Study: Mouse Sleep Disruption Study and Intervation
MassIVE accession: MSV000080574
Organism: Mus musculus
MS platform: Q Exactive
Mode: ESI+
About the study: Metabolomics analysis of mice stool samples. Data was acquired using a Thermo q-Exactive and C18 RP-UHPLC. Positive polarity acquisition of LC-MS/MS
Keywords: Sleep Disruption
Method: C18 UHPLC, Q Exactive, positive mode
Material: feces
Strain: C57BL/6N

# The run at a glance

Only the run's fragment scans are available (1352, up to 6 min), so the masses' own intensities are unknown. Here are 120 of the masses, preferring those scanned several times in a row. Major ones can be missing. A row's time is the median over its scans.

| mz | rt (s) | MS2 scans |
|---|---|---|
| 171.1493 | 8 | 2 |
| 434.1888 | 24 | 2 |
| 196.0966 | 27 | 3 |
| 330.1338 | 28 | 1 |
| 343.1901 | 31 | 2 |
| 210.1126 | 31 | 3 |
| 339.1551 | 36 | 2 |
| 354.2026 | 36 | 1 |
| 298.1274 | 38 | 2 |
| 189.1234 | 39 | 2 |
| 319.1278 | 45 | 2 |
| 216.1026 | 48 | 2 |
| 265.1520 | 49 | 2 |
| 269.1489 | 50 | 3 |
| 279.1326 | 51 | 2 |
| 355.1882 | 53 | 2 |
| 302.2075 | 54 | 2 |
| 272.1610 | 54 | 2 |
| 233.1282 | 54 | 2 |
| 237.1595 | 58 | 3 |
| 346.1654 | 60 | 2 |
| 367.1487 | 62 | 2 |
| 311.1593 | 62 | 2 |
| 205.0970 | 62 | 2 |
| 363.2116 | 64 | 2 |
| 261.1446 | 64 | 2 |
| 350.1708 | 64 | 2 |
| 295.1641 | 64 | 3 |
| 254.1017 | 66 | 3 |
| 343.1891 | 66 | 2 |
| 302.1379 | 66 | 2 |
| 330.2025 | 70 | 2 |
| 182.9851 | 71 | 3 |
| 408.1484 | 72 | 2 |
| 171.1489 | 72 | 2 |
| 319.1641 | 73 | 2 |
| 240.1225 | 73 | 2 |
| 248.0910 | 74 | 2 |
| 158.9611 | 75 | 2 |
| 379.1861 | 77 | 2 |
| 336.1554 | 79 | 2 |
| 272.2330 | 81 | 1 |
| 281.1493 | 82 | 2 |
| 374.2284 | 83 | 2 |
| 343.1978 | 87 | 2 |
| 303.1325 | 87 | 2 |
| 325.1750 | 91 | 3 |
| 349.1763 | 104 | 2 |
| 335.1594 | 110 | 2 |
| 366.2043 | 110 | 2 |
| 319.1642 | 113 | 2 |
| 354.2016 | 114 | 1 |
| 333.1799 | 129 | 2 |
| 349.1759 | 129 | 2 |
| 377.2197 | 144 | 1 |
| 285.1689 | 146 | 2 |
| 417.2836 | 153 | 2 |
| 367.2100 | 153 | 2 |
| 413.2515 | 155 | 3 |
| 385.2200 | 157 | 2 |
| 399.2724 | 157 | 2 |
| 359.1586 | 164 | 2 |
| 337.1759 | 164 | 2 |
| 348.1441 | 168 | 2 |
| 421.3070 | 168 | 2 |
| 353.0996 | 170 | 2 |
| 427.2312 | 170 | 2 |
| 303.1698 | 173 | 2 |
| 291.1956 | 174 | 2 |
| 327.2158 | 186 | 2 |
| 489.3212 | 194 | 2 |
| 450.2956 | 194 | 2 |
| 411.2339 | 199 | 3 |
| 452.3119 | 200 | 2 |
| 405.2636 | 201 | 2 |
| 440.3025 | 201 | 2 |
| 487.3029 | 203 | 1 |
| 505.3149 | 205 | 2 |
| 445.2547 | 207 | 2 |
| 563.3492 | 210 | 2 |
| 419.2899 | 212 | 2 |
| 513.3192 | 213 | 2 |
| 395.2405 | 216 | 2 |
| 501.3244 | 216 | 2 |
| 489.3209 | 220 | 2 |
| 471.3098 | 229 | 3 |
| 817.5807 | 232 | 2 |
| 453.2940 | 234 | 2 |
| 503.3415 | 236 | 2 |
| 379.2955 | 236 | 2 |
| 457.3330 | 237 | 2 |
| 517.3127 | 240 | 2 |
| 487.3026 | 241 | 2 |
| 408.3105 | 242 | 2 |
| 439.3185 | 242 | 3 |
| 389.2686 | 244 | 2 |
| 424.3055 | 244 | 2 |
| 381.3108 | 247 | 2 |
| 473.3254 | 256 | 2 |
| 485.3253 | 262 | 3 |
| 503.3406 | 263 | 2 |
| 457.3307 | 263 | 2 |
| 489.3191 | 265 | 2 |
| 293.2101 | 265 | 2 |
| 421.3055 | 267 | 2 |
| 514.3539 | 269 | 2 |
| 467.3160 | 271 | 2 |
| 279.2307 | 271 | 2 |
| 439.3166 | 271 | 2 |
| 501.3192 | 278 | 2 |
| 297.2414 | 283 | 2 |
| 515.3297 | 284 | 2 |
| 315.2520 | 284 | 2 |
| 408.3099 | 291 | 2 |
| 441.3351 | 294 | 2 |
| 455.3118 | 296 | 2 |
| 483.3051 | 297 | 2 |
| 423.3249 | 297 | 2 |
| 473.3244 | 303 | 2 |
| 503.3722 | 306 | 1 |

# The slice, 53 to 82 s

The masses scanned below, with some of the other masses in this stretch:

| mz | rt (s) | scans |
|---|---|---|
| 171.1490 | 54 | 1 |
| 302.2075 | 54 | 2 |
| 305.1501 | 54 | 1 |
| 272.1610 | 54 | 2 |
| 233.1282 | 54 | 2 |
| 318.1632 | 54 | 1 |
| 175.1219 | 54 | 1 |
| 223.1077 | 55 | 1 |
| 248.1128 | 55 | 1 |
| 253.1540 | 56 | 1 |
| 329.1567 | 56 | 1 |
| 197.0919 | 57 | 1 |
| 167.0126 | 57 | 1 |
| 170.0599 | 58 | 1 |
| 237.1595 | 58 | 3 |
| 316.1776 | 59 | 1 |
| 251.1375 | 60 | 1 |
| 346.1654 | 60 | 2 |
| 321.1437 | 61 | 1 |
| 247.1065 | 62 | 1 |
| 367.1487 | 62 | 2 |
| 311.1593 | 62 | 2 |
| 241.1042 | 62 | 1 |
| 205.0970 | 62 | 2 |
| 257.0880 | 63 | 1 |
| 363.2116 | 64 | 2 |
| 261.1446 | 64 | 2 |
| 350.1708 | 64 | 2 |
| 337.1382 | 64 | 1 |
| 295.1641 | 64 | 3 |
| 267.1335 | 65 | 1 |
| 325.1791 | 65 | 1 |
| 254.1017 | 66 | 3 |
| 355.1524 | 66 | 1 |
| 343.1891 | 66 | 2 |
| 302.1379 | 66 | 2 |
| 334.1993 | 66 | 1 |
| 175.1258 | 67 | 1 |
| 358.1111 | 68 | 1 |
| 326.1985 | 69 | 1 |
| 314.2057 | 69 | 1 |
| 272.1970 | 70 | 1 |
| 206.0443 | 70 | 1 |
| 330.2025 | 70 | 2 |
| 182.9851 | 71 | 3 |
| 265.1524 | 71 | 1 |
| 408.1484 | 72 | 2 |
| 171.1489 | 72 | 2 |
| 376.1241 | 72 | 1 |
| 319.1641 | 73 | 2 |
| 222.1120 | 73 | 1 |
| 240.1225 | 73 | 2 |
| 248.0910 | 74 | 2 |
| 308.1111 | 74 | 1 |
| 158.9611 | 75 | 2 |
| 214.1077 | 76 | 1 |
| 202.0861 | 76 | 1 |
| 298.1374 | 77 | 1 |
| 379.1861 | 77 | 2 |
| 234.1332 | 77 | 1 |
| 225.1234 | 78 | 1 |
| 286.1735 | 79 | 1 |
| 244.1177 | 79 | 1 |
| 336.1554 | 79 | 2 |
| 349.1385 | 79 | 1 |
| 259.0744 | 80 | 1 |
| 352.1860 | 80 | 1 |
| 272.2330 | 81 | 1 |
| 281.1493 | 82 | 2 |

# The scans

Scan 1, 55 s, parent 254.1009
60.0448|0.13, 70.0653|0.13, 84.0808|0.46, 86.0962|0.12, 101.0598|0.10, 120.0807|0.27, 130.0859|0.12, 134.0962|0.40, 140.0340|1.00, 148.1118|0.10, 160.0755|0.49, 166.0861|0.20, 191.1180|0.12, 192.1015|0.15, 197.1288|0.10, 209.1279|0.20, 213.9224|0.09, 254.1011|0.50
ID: Tentative composition C12H16NO5+. (p = 0.70).
Annotated peaks: 254.1011 = precursor; 192.1015 = C11H14NO2+ (loss of CH2O3); 166.0861 = C9H12NO2+ (loss of C3H4O3); 160.0755 = C10H10NO+ (loss of C2H6O4); 148.1118 = C10H14N+; 140.0340 = C6H6NO3+; 134.0962 = C9H12N+; 101.0598 = C5H9O2+; 86.0962 = C5H12N+; 84.0808 = C5H10N+; 70.0653 = C4H8N+; 60.0448 = C2H6NO+

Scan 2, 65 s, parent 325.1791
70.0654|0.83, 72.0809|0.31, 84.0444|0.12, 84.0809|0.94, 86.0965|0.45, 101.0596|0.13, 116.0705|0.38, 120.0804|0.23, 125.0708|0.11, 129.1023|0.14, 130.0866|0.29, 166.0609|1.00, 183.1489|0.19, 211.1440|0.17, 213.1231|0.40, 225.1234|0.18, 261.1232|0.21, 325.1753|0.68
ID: By mass alone: 116.0705 C5H10NO2+, 86.0965 C5H12N+, 84.0809 C5H10N+, 84.0444 C4H6NO+, 72.0809 C4H10N+, 70.0654 C4H8N+. Commonly read as 86.0965 (leucine or isoleucine immonium), 84.0809 (lysine or pipecolate immonium), 70.0654 (proline immonium), though other structures fit.

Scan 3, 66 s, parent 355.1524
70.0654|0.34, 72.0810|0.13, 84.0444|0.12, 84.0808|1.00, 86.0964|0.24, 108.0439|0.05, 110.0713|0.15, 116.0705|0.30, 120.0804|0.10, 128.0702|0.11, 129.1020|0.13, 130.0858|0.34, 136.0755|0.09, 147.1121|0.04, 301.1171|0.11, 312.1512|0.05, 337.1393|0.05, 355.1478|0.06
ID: Tentative composition C16H23N2O7+. A better scan would help confirm this. (p = 0.81).
Annotated peaks: 355.1478 = precursor; 337.1393 = C16H21N2O6+ (loss of H2O); 301.1171 = C16H17N2O4+ (loss of 3 H2O); 147.1121 = C6H15N2O2+; 136.0755 = C8H10NO+; 129.1020 = C6H13N2O+; 128.0702 = C6H10NO2+; 116.0705 = C5H10NO2+; 108.0439 = C6H6NO+; 86.0964 = C5H12N+; 84.0808 = C5H10N+; 84.0444 = C4H6NO+; 72.0810 = C4H10N+; 70.0654 = C4H8N+

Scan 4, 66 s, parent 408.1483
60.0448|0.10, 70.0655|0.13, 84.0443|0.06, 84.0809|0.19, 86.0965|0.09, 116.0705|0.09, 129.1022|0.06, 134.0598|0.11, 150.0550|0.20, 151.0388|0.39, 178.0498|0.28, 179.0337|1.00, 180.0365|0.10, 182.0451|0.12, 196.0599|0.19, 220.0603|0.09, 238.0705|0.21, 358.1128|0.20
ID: Likely formula C16H25NO11 ([M+H]+, ion C16H26NO11+). (p = 0.88).
Chance of each structure for C16H25NO11 [M+H]+: COC1(C(=O)O)CC(O)C(NC(C)=O)C(C(OC(C)=O)C(O)COC(C)=O)O1 (in silico), p=8%; COC1(C(=O)O)CC(OC(C)=O)C(NC(C)=O)C(C(O)C(O)COC(C)=O)O1, p=4%; not listed, p=88%
Annotated peaks: 358.1128 = C15H20NO9+; 220.0603 = C11H10NO4+; 196.0599 = C9H10NO4+; 182.0451 = C8H8NO4+; 179.0337 = C9H7O4+; 178.0498 = C9H8NO3+; 151.0388 = C8H7O3+; 150.0550 = C8H8NO2+; 134.0598 = C8H8NO+; 116.0705 = C5H10NO2+; 86.0965 = C5H12N+; 84.0809 = C5H10N+; 84.0443 = C4H6NO+; 70.0655 = C4H8N+; 60.0448 = C2H6NO+

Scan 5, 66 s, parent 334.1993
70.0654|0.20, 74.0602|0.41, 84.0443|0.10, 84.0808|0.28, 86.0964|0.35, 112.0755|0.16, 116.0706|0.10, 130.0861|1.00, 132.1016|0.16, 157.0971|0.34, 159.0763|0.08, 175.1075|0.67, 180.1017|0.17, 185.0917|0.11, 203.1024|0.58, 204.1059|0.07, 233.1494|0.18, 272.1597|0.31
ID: Tentatively Thr-Thr-Leu, CC(C)CC(NC(=O)C(NC(=O)C(N)C(C)O)C(C)O)C(=O)O or a related isomer (C14H27N3O6, [M+H]+). (p = 0.51).
Chance of each structure for C14H27N3O6 [M+H]+: Thr-Thr-Leu, CC(C)CC(NC(=O)C(NC(=O)C(N)C(C)O)C(C)O)C(=O)O, p=15%; Thr-Thr-Ile, CCC(C)C(NC(=O)C(NC(=O)C(N)C(C)O)C(C)O)C(=O)O, p=11%; not listed, p=74%
Annotated peaks: 272.1597 = C12H22N3O4+ (loss of C2H6O2); 233.1494 = C10H21N2O4+; 203.1024 = C8H15N2O4+; 185.0917 = C8H13N2O3+; 180.1017 = C10H14NO2+; 175.1075 = C7H15N2O3+; 159.0763 = C6H11N2O3+; 157.0971 = C7H13N2O2+; 132.1016 = C6H14NO2+; 116.0706 = C5H10NO2+; 112.0755 = C6H10NO+; 86.0964 = C5H12N+; 84.0808 = C5H10N+; 84.0443 = C4H6NO+; 74.0602 = C3H8NO+; 70.0654 = C4H8N+

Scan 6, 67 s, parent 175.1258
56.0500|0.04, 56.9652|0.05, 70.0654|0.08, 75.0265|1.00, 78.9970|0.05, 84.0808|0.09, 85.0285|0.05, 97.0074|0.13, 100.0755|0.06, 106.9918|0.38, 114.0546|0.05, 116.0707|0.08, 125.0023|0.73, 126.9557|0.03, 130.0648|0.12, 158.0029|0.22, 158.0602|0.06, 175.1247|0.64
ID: Tentative composition C8H19N2S+.

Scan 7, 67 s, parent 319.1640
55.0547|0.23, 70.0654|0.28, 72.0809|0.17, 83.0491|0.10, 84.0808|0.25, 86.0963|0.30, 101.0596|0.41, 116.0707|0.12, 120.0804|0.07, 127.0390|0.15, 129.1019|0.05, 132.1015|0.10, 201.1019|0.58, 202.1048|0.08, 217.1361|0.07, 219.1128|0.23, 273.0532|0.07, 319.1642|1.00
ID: Tentative composition C17H23N2O4+. A better scan would help confirm this. (p = 0.72).
Annotated peaks: 319.1642 = precursor; 219.1128 = C12H15N2O2+; 201.1019 = C12H13N2O+; 132.1015 = C6H14NO2+; 129.1019 = C6H13N2O+; 127.0390 = C6H7O3+; 116.0707 = C5H10NO2+; 101.0596 = C5H9O2+; 86.0963 = C5H12N+; 84.0808 = C5H10N+; 83.0491 = C5H7O+; 72.0809 = C4H10N+; 70.0654 = C4H8N+; 55.0547 = C4H7+

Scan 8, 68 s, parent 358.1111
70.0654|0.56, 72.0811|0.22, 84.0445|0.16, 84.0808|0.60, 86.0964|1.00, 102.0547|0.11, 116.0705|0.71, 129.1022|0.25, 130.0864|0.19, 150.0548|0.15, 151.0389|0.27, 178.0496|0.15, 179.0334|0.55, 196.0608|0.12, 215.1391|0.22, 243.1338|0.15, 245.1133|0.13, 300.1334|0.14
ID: Ion formula C15H20NO9+; adduct and structure open. (p = 0.91).
Annotated peaks: 196.0608 = C9H10NO4+; 179.0334 = C9H7O4+; 178.0496 = C9H8NO3+; 151.0389 = C8H7O3+; 150.0548 = C8H8NO2+; 116.0705 = C5H10NO2+; 102.0547 = C4H8NO2+; 86.0964 = C5H12N+; 84.0808 = C5H10N+; 84.0445 = C4H6NO+; 72.0811 = C4H10N+; 70.0654 = C4H8N+

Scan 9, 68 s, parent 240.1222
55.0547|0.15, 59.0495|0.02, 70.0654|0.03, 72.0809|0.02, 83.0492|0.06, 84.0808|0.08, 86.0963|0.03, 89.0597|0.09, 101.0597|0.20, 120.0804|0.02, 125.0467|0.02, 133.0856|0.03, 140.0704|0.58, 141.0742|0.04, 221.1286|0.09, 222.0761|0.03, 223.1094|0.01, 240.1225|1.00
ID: Ion formula C12H18NO4+; adduct and structure open. (p = 0.99).
Chance of each structure for C12H17NO4 [M+H]+: CCc1c(O)c(=O)ccn1CCCCC(=O)O (in silico), p=17%; not listed, p=83%
Annotated peaks: 240.1225 = precursor; 140.0704 = C7H10NO2+; 133.0856 = C6H13O3+; 101.0597 = C5H9O2+; 89.0597 = C4H9O2+; 86.0963 = C5H12N+; 84.0808 = C5H10N+; 83.0492 = C5H7O+; 70.0654 = C4H8N+; 55.0547 = C4H7+

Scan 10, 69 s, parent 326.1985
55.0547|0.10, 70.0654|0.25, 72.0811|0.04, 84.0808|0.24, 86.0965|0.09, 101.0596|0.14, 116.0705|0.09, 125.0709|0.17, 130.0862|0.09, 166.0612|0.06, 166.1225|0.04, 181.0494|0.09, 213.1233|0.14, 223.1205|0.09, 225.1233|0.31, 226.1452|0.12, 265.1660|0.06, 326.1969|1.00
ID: By mass alone: 116.0705 C5H10NO2+, 86.0965 C5H12N+, 84.0808 C5H10N+, 72.0811 C4H10N+, 70.0654 C4H8N+, 55.0547 C4H7+. Commonly read as 86.0965 (leucine or isoleucine immonium), 84.0808 (lysine or pipecolate immonium), 70.0654 (proline immonium), though other structures fit.

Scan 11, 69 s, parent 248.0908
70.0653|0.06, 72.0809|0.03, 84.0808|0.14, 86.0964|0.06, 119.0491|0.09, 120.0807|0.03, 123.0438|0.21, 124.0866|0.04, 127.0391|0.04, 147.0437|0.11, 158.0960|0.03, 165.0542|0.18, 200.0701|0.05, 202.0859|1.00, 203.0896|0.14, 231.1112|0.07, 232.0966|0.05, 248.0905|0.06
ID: Likely formula C13H13NO4 ([M+H]+, ion C13H14NO4+). (p = 0.84).
Chance of each structure for C13H13NO4 [M+H]+: 2-(but-2-ynoylamino)-3-(4-hydroxyphenyl)propanoic acid, CC#CC(=O)NC(Cc1ccc(O)cc1)C(=O)O, p=40%; not listed, p=60%
Annotated peaks: 248.0905 = precursor; 202.0859 = C12H12NO2+ (loss of CH2O2); 200.0701 = C12H10NO2+ (loss of CH4O2); 165.0542 = C9H9O3+ (loss of C4H5NO); 147.0437 = C9H7O2+; 127.0391 = C6H7O3+; 123.0438 = C7H7O2+; 119.0491 = C8H7O+; 84.0808 = C5H10N+; 70.0653 = C4H8N+

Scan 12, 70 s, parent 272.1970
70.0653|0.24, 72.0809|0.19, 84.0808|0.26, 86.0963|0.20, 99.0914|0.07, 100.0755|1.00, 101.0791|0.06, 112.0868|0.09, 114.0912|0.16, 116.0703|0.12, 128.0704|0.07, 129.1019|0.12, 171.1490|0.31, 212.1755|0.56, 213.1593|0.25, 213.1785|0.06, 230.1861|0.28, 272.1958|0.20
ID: [M+H]+ of C13H25N3O3; best candidate, uncertain: N-[4-[3-acetamidopropyl(acetyl)amino]butyl]acetamide, CC(=O)NCCCCN(CCCNC(C)=O)C(C)=O. (p = 0.55).
Chance of each structure for C13H25N3O3 [M+H]+: N-[4-[3-acetamidopropyl(acetyl)amino]butyl]acetamide, CC(=O)NCCCCN(CCCNC(C)=O)C(C)=O, p=55%; not listed, p=45%
Annotated peaks: 272.1958 = precursor; 230.1861 = C11H24N3O2+ (loss of C2H2O); 213.1593 = C11H21N2O2+ (loss of C2H5NO); 212.1755 = C11H22N3O+ (loss of C2H4O2); 171.1490 = C9H19N2O+; 129.1019 = C6H13N2O+; 128.0704 = C6H10NO2+; 116.0703 = C5H10NO2+; 114.0912 = C6H12NO+; 112.0868 = C5H10N3+; 100.0755 = C5H10NO+; 99.0914 = C5H11N2+; 86.0963 = C5H12N+; 84.0808 = C5H10N+; 72.0809 = C4H10N+; 70.0653 = C4H8N+

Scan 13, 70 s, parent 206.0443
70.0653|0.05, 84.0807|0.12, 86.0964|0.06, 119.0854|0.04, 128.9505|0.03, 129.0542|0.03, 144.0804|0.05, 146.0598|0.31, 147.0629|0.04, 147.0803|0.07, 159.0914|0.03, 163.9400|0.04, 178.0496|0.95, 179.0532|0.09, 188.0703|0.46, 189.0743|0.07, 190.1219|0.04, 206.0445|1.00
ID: Likely xanthurenic acid, O=C(O)c1cc(O)c2cccc(O)c2n1 (C10H7NO4, [M+H]+). (p = 0.72).
Chance of each structure for C10H7NO4 [M+H]+: xanthurenic acid, O=C(O)c1cc(O)c2cccc(O)c2n1, p=72%; not listed, p=28%
Annotated peaks: 206.0445 = precursor; 178.0496 = C9H8NO3+ (loss of CO)

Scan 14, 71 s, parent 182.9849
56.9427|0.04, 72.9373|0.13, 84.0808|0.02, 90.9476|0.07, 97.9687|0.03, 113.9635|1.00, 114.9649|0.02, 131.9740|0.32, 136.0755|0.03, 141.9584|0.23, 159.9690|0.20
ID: Likely inorganic or metal-containing ion. (p = 0.80)

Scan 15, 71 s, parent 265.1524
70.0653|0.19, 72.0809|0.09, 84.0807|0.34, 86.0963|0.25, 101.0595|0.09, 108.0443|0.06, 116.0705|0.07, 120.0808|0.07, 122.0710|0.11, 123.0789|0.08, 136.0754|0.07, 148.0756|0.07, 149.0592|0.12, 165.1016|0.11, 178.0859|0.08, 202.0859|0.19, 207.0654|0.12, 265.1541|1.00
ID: [M+H]+ of C14H20N2O3; best candidate, uncertain: Feruloylputrescine, COc1cc(C=CC(=O)NCCCCN)ccc1O. A better scan would help confirm this. (p = 0.65).
Chance of each structure for C14H20N2O3 [M+H]+: Feruloylputrescine, COc1cc(C=CC(=O)NCCCCN)ccc1O, p=65%; COc1ccc(C=CC(=O)NCCCCN)cc1O, p=6%; not listed, p=29%
Annotated peaks: 265.1541 = precursor; 202.0859 = C12H12NO2+; 178.0859 = C10H12NO2+ (loss of C4H9NO); 165.1016 = C9H13N2O+; 149.0592 = C9H9O2+; 148.0756 = C9H10NO+; 136.0754 = C8H10NO+; 116.0705 = C5H10NO2+; 108.0443 = C6H6NO+; 101.0595 = C5H9O2+; 86.0963 = C5H12N+; 84.0807 = C5H10N+; 72.0809 = C4H10N+; 70.0653 = C4H8N+

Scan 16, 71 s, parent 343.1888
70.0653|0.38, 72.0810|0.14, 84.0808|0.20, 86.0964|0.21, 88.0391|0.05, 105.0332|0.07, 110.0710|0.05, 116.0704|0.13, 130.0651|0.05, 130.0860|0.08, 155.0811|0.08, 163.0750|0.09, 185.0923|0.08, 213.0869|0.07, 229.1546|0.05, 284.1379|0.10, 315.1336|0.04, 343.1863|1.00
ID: Likely formula C17H22N6O2 ([M+H]+, ion C17H23N6O2+). (p = 0.86).
Chance of each structure for C17H22N6O2 [M+H]+: NC(N)=NCCCC1NC(=O)C(Cc2c[nH]c3ccccc23)NC1=O, p=50%; not listed, p=50%
Annotated peaks: 343.1863 = precursor; 284.1379 = C16H18N3O2+ (loss of CH5N3); 213.0869 = C10H9N6+; 163.0750 = C10H11O2+; 155.0811 = C7H11N2O2+; 130.0651 = C9H8N+; 116.0704 = C5H10NO2+; 110.0710 = C5H8N3+; 105.0332 = C7H5O+; 88.0391 = C3H6NO2+; 86.0964 = C5H12N+; 84.0808 = C5H10N+; 72.0810 = C4H10N+; 70.0653 = C4H8N+

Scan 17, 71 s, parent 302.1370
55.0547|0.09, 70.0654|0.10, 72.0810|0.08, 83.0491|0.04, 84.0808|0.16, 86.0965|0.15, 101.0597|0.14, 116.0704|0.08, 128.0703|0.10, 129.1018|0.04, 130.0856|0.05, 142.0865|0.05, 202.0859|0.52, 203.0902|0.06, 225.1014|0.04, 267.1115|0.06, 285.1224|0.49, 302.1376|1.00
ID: By mass alone: 116.0704 C5H10NO2+, 86.0965 C5H12N+, 84.0808 C5H10N+, 72.0810 C4H10N+, 70.0654 C4H8N+, 55.0547 C4H7+. Commonly read as 86.0965 (leucine or isoleucine immonium), 84.0808 (lysine or pipecolate immonium), 70.0654 (proline immonium), though other structures fit.

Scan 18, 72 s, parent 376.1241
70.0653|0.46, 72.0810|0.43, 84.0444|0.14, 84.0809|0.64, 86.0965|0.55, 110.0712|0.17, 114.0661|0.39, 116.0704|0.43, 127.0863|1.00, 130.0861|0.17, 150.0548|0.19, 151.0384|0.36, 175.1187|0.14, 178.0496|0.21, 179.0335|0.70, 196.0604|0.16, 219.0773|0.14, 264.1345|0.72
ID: Likely formula C15H21NO10 ([M+H]+, ion C15H22NO10+). (p = 0.92).
Annotated peaks: 196.0604 = C9H10NO4+; 179.0335 = C9H7O4+; 178.0496 = C9H8NO3+; 151.0384 = C8H7O3+; 150.0548 = C8H8NO2+; 116.0704 = C5H10NO2+; 86.0965 = C5H12N+; 84.0809 = C5H10N+; 84.0444 = C4H6NO+; 72.0810 = C4H10N+; 70.0653 = C4H8N+

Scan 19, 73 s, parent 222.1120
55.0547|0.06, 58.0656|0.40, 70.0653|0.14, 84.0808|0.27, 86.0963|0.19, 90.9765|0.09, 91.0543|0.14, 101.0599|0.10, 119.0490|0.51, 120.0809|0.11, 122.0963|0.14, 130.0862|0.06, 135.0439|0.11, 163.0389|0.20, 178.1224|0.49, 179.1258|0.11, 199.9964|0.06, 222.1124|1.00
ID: Tentative composition C12H16NO3+. (p = 0.74).
Annotated peaks: 222.1124 = precursor; 178.1224 = C11H16NO+ (loss of CO2); 163.0389 = C9H7O3+ (loss of C3H9N); 135.0439 = C8H7O2+ (loss of C4H9NO); 122.0963 = C8H12N+; 119.0490 = C8H7O+; 101.0599 = C5H9O2+; 91.0543 = C7H7+; 86.0963 = C5H12N+; 84.0808 = C5H10N+; 70.0653 = C4H8N+; 58.0656 = C3H8N+; 55.0547 = C4H7+

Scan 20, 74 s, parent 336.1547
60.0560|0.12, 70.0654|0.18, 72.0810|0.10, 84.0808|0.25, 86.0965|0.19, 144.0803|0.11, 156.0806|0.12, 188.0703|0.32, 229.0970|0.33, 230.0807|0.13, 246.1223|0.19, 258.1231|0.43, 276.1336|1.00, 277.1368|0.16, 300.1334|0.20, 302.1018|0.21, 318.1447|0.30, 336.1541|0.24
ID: Tentative composition C16H22N3O5+. A better scan would help confirm this. (p = 0.81).
Annotated peaks: 336.1541 = precursor; 318.1447 = C16H20N3O4+ (loss of H2O); 300.1334 = C16H18N3O3+ (loss of 2 H2O); 276.1336 = C14H18N3O3+ (loss of C2H4O2); 258.1231 = C14H16N3O2+ (loss of C2H6O3); 246.1223 = C13H16N3O2+ (loss of C3H6O3); 230.0807 = C13H12NO3+; 229.0970 = C13H13N2O2+; 188.0703 = C11H10NO2+; 156.0806 = C11H10N+; 144.0803 = C10H10N+; 86.0965 = C5H12N+; 84.0808 = C5H10N+; 72.0810 = C4H10N+; 70.0654 = C4H8N+

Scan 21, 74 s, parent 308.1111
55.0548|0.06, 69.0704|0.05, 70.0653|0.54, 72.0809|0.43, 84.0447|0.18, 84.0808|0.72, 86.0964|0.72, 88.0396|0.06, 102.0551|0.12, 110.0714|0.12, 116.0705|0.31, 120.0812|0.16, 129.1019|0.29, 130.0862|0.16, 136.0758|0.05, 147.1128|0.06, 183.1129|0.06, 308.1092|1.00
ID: Tentative composition C13H19NNaO6+. Another ion of the same compound would help confirm this. (p = 0.60).
Annotated peaks: 308.1092 = precursor; 136.0758 = C8H10NO+; 116.0705 = C5H10NO2+; 102.0551 = C4H8NO2+; 88.0396 = C3H6NO2+; 86.0964 = C5H12N+; 84.0808 = C5H10N+; 84.0447 = C4H6NO+; 72.0809 = C4H10N+; 70.0653 = C4H8N+; 69.0704 = C5H9+; 55.0548 = C4H7+

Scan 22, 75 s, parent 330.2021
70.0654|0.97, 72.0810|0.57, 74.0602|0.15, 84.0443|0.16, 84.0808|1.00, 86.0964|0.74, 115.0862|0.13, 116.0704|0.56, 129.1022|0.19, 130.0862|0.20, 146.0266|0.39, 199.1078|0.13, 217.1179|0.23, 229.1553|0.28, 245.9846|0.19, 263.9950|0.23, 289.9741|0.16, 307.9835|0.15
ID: Tentative composition C15H28N3O5+. (p = 0.77).
Annotated peaks: 229.1553 = C11H21N2O3+; 217.1179 = C9H17N2O4+; 199.1078 = C9H15N2O3+; 129.1022 = C6H13N2O+; 116.0704 = C5H10NO2+; 115.0862 = C5H11N2O+; 86.0964 = C5H12N+; 84.0808 = C5H10N+; 84.0443 = C4H6NO+; 74.0602 = C3H8NO+; 72.0810 = C4H10N+; 70.0654 = C4H8N+

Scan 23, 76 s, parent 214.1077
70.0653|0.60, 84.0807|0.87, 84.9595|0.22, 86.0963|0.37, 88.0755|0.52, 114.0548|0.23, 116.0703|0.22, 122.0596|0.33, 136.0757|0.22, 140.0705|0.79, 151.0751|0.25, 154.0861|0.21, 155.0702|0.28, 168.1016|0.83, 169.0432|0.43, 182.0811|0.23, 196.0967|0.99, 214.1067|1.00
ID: Likely formula C10H15NO4 ([M+H]+, ion C10H16NO4+). (p = 0.80).
Chance of each structure for C10H15NO4 [M+H]+: kainic acid, C=C(C)C1CNC(C(=O)O)C1CC(=O)O, p=7%; 1-(3-oxopentanoyl)pyrrolidine-2-carboxylic acid, CCC(=O)CC(=O)N1CCCC1C(=O)O, p=3%; not listed, p=90%
Annotated peaks: 214.1067 = precursor; 196.0967 = C10H14NO3+ (loss of H2O); 182.0811 = C9H12NO3+ (loss of CH4O); 168.1016 = C9H14NO2+ (loss of CH2O2); 155.0702 = C8H11O3+ (loss of C2H5NO); 154.0861 = C8H12NO2+ (loss of C2H4O2); 151.0751 = C9H11O2+ (loss of CH5NO2); 140.0705 = C7H10NO2+ (loss of C3H6O2); 136.0757 = C8H10NO+ (loss of C2H6O3); 122.0596 = C7H8NO+ (loss of C3H8O3); 116.0703 = C5H10NO2+ (loss of C5H6O2); 114.0548 = C5H8NO2+; 88.0755 = C4H10NO+; 86.0963 = C5H12N+; 84.0807 = C5H10N+; 70.0653 = C4H8N+

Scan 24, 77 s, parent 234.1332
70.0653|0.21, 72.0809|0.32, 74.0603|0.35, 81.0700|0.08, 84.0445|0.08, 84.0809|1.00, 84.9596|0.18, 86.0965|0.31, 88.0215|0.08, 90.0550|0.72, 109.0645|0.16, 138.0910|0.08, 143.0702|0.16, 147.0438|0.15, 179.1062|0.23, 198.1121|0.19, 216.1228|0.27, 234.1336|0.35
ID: Likely formula C10H19NO5 ([M+H]+, ion C10H20NO5+). (p = 0.94).
Chance of each structure for C10H19NO5 [M+H]+: CC(O)C(C)(C)C(O)C(=O)NCCC(=O)O, p=45%; not listed, p=55%
Annotated peaks: 234.1336 = precursor; 216.1228 = C10H18NO4+ (loss of H2O); 198.1121 = C10H16NO3+ (loss of 2 H2O); 143.0702 = C7H11O3+ (loss of C3H9NO2); 138.0910 = C8H12NO+; 109.0645 = C7H9O+; 90.0550 = C3H8NO2+; 86.0965 = C5H12N+; 84.0809 = C5H10N+; 84.0445 = C4H6NO+; 81.0700 = C6H9+; 74.0603 = C3H8NO+; 72.0809 = C4H10N+; 70.0653 = C4H8N+

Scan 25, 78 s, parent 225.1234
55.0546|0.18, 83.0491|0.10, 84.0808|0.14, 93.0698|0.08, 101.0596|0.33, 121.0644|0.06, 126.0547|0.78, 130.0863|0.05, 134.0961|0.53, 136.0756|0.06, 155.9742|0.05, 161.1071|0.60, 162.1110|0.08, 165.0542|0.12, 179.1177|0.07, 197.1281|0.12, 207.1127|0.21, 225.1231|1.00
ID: Ion formula C11H17N2O3+; adduct and structure open. (p = 0.98).
Annotated peaks: 225.1231 = precursor; 207.1127 = C11H15N2O2+ (loss of H2O); 197.1281 = C10H17N2O2+ (loss of CO); 179.1177 = C10H15N2O+ (loss of CH2O2); 165.0542 = C9H9O3+ (loss of C2H8N2); 161.1071 = C10H13N2+ (loss of CH2O2 + H2O); 136.0756 = C8H10NO+ (loss of C3H7NO2); 134.0961 = C9H12N+ (loss of C2H5NO3); 126.0547 = C6H8NO2+ (loss of C5H9NO); 121.0644 = C8H9O+; 101.0596 = C5H9O2+; 93.0698 = C7H9+; 84.0808 = C5H10N+; 83.0491 = C5H7O+; 55.0546 = C4H7+

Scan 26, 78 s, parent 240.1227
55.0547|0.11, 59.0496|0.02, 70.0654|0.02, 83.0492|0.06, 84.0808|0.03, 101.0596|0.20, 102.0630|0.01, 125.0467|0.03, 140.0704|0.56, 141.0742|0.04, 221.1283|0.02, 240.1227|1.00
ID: Ion formula C12H18NO4+; adduct and structure open. (p = 0.99).
Chance of each structure for C12H17NO4 [M+H]+: CCc1c(O)c(=O)ccn1CCCCC(=O)O (in silico), p=17%; not listed, p=83%
Annotated peaks: 240.1227 = precursor; 140.0704 = C7H10NO2+; 101.0596 = C5H9O2+; 84.0808 = C5H10N+; 83.0492 = C5H7O+; 70.0654 = C4H8N+; 59.0496 = C3H7O+; 55.0547 = C4H7+

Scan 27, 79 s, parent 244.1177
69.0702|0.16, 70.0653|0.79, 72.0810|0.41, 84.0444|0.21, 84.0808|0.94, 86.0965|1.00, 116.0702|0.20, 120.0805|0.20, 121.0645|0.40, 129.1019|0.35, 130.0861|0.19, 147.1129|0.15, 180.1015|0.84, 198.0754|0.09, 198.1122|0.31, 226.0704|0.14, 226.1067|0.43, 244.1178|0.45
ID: Likely formula C11H17NO5 ([M+H]+, ion C11H18NO5+). (p = 0.81).
Chance of each structure for C11H17NO5 [M+H]+: CC(C)C(NC(=O)CC=CCC(=O)O)C(=O)O (in silico), p=16%; not listed, p=84%
Annotated peaks: 244.1178 = precursor; 226.1067 = C11H16NO4+ (loss of H2O); 198.1122 = C10H16NO3+ (loss of CH2O2); 198.0754 = C9H12NO4+ (loss of C2H6O); 180.1015 = C10H14NO2+ (loss of CH2O2 + H2O); 121.0645 = C8H9O+; 116.0702 = C5H10NO2+; 86.0965 = C5H12N+; 84.0808 = C5H10N+; 84.0444 = C4H6NO+; 72.0810 = C4H10N+; 70.0653 = C4H8N+; 69.0702 = C5H9+

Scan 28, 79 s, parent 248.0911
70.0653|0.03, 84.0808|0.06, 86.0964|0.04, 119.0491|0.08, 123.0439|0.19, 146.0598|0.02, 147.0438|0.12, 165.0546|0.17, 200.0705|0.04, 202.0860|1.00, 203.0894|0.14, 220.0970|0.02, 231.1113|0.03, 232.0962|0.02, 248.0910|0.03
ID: Level 3: related to the [M+H]+ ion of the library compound, O=C(O)C(Cc1ccc(O)cc1)Nc1ccc(O)cc1, with -C2H2 (-26.0157 Da). So [M+H]+ of C13H13NO4. The link is tentative.
Annotated peaks: 248.0910 = precursor; 202.0860 = C12H12NO2+ (loss of CH2O2); 165.0546 = C9H9O3+ (loss of C4H5NO); 147.0438 = C9H7O2+; 123.0439 = C7H7O2+; 119.0491 = C8H7O+

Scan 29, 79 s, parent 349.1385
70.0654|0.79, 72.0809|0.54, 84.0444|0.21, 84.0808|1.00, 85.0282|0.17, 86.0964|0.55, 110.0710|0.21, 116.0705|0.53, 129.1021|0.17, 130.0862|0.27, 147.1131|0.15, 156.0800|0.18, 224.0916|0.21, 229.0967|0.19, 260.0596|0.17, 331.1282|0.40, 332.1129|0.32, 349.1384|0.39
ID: C17H21N2O6+ fits the precursor's mass; [M+H]+ of C17H20N2O6. Structure not assigned.
Annotated peaks: 349.1384 = precursor; 332.1129 = C17H18NO6+ (loss of NH3); 331.1282 = C17H19N2O5+ (loss of H2O); 229.0967 = C13H13N2O2+; 224.0916 = C11H14NO4+; 156.0800 = C11H10N+; 147.1131 = C6H15N2O2+; 129.1021 = C6H13N2O+; 116.0705 = C5H10NO2+; 86.0964 = C5H12N+; 85.0282 = C4H5O2+; 84.0808 = C5H10N+; 84.0444 = C4H6NO+; 72.0809 = C4H10N+; 70.0654 = C4H8N+

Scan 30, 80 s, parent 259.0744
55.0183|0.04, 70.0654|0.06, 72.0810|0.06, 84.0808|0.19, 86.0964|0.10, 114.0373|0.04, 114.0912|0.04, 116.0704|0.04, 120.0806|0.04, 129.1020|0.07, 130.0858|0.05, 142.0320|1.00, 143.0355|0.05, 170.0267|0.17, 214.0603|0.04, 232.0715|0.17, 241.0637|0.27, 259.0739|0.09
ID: Likely formula C10H14N2O4S ([M+H]+, ion C10H15N2O4S+). (p = 0.71).
Annotated peaks: 259.0739 = precursor; 241.0637 = C10H13N2O3S+ (loss of H2O); 170.0267 = C7H8NO2S+ (loss of C3H7NO2); 142.0320 = C6H8NOS+; 129.1020 = C6H13N2O+; 116.0704 = C5H10NO2+; 114.0912 = C6H12NO+; 114.0373 = C5H8NS+; 86.0964 = C5H12N+; 84.0808 = C5H10N+; 72.0810 = C4H10N+; 70.0654 = C4H8N+

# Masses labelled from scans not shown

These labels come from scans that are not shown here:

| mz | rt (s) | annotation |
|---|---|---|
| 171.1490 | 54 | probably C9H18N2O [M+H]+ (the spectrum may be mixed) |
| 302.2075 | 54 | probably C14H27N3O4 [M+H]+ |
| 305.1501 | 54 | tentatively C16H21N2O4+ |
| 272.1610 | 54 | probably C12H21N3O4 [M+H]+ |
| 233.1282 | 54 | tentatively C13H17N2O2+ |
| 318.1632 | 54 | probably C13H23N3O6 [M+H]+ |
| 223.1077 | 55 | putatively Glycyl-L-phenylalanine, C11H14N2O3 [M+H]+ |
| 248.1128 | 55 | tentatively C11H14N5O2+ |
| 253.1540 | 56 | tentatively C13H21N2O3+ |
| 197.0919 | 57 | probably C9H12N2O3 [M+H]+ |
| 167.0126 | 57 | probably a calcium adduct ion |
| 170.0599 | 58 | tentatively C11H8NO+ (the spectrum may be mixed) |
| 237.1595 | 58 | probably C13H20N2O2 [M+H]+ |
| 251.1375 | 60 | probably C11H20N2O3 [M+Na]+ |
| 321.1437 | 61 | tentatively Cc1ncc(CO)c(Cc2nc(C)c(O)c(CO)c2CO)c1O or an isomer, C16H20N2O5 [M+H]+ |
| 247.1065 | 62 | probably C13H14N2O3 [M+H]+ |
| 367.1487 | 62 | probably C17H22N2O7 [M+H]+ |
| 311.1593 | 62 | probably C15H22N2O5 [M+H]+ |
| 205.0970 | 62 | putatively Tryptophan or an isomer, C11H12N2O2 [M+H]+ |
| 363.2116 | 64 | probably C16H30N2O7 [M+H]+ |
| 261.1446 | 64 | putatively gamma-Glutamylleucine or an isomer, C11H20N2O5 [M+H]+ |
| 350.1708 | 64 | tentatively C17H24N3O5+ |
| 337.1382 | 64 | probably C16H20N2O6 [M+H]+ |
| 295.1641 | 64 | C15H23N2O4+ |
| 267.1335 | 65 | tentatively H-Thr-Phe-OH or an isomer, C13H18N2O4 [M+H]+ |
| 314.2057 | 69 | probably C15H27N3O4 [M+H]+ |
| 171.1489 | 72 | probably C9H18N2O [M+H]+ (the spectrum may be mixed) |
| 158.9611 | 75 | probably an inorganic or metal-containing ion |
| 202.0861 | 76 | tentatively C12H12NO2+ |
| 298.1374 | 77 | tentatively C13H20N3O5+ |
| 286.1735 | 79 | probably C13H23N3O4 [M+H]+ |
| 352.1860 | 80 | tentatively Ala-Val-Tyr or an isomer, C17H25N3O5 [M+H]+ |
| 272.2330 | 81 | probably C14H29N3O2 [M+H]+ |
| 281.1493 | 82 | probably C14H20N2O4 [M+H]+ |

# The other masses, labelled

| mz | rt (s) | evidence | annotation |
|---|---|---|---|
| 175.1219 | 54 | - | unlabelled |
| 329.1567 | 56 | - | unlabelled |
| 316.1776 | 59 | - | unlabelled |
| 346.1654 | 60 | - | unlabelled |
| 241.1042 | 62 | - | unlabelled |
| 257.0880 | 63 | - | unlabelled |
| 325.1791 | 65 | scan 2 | unlabelled |
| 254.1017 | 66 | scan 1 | tentatively C12H16NO5+ |
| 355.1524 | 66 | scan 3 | tentatively C16H23N2O7+ |
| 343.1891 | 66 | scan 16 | probably C17H22N6O2 [M+H]+ |
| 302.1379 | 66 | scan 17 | unlabelled |
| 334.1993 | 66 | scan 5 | tentatively Thr-Thr-Leu or an isomer, C14H27N3O6 [M+H]+ |
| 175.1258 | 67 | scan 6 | tentatively C8H19N2S+ |
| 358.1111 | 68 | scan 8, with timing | probably [M+H-H2O]+ of the molecule that gives 376.1241 (C15H21NO10) |
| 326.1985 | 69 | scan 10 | unlabelled |
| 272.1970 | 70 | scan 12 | tentatively N-[4-[3-acetamidopropyl(acetyl)amino]butyl]acetamide, C13H25N3O3 [M+H]+ |
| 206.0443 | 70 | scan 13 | likely xanthurenic acid, C10H7NO4 [M+H]+ |
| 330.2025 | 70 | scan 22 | tentatively C15H28N3O5+ |
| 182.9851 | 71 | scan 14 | probably an inorganic or metal-containing ion |
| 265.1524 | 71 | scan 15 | tentatively Feruloylputrescine, C14H20N2O3 [M+H]+ |
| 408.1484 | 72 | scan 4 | probably C16H25NO11 [M+H]+ |
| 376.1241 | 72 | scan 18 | probably C15H21NO10 [M+H]+ |
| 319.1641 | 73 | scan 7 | tentatively C17H23N2O4+ |
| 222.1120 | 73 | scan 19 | tentatively C12H16NO3+ |
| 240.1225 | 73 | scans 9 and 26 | C12H18NO4+ |
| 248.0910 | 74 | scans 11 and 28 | probably C13H13NO4 [M+H]+ |
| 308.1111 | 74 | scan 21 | tentatively C13H19NNaO6+ |
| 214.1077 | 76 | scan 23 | probably C10H15NO4 [M+H]+ |
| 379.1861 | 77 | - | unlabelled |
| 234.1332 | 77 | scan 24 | probably C10H19NO5 [M+H]+ |
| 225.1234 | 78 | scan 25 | C11H17N2O3+ |
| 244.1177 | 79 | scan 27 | probably C11H17NO5 [M+H]+ |
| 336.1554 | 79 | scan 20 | tentatively C16H22N3O5+ |
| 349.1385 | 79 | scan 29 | probably C17H20N2O6 [M+H]+ |
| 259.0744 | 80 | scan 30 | probably C10H14N2O4S [M+H]+ |

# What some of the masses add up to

- At 72 s, 2 masses probably come from one molecule, C15H21NO10: 376.1241 [M+H]+ and 358.1111 [M+H-H2O]+.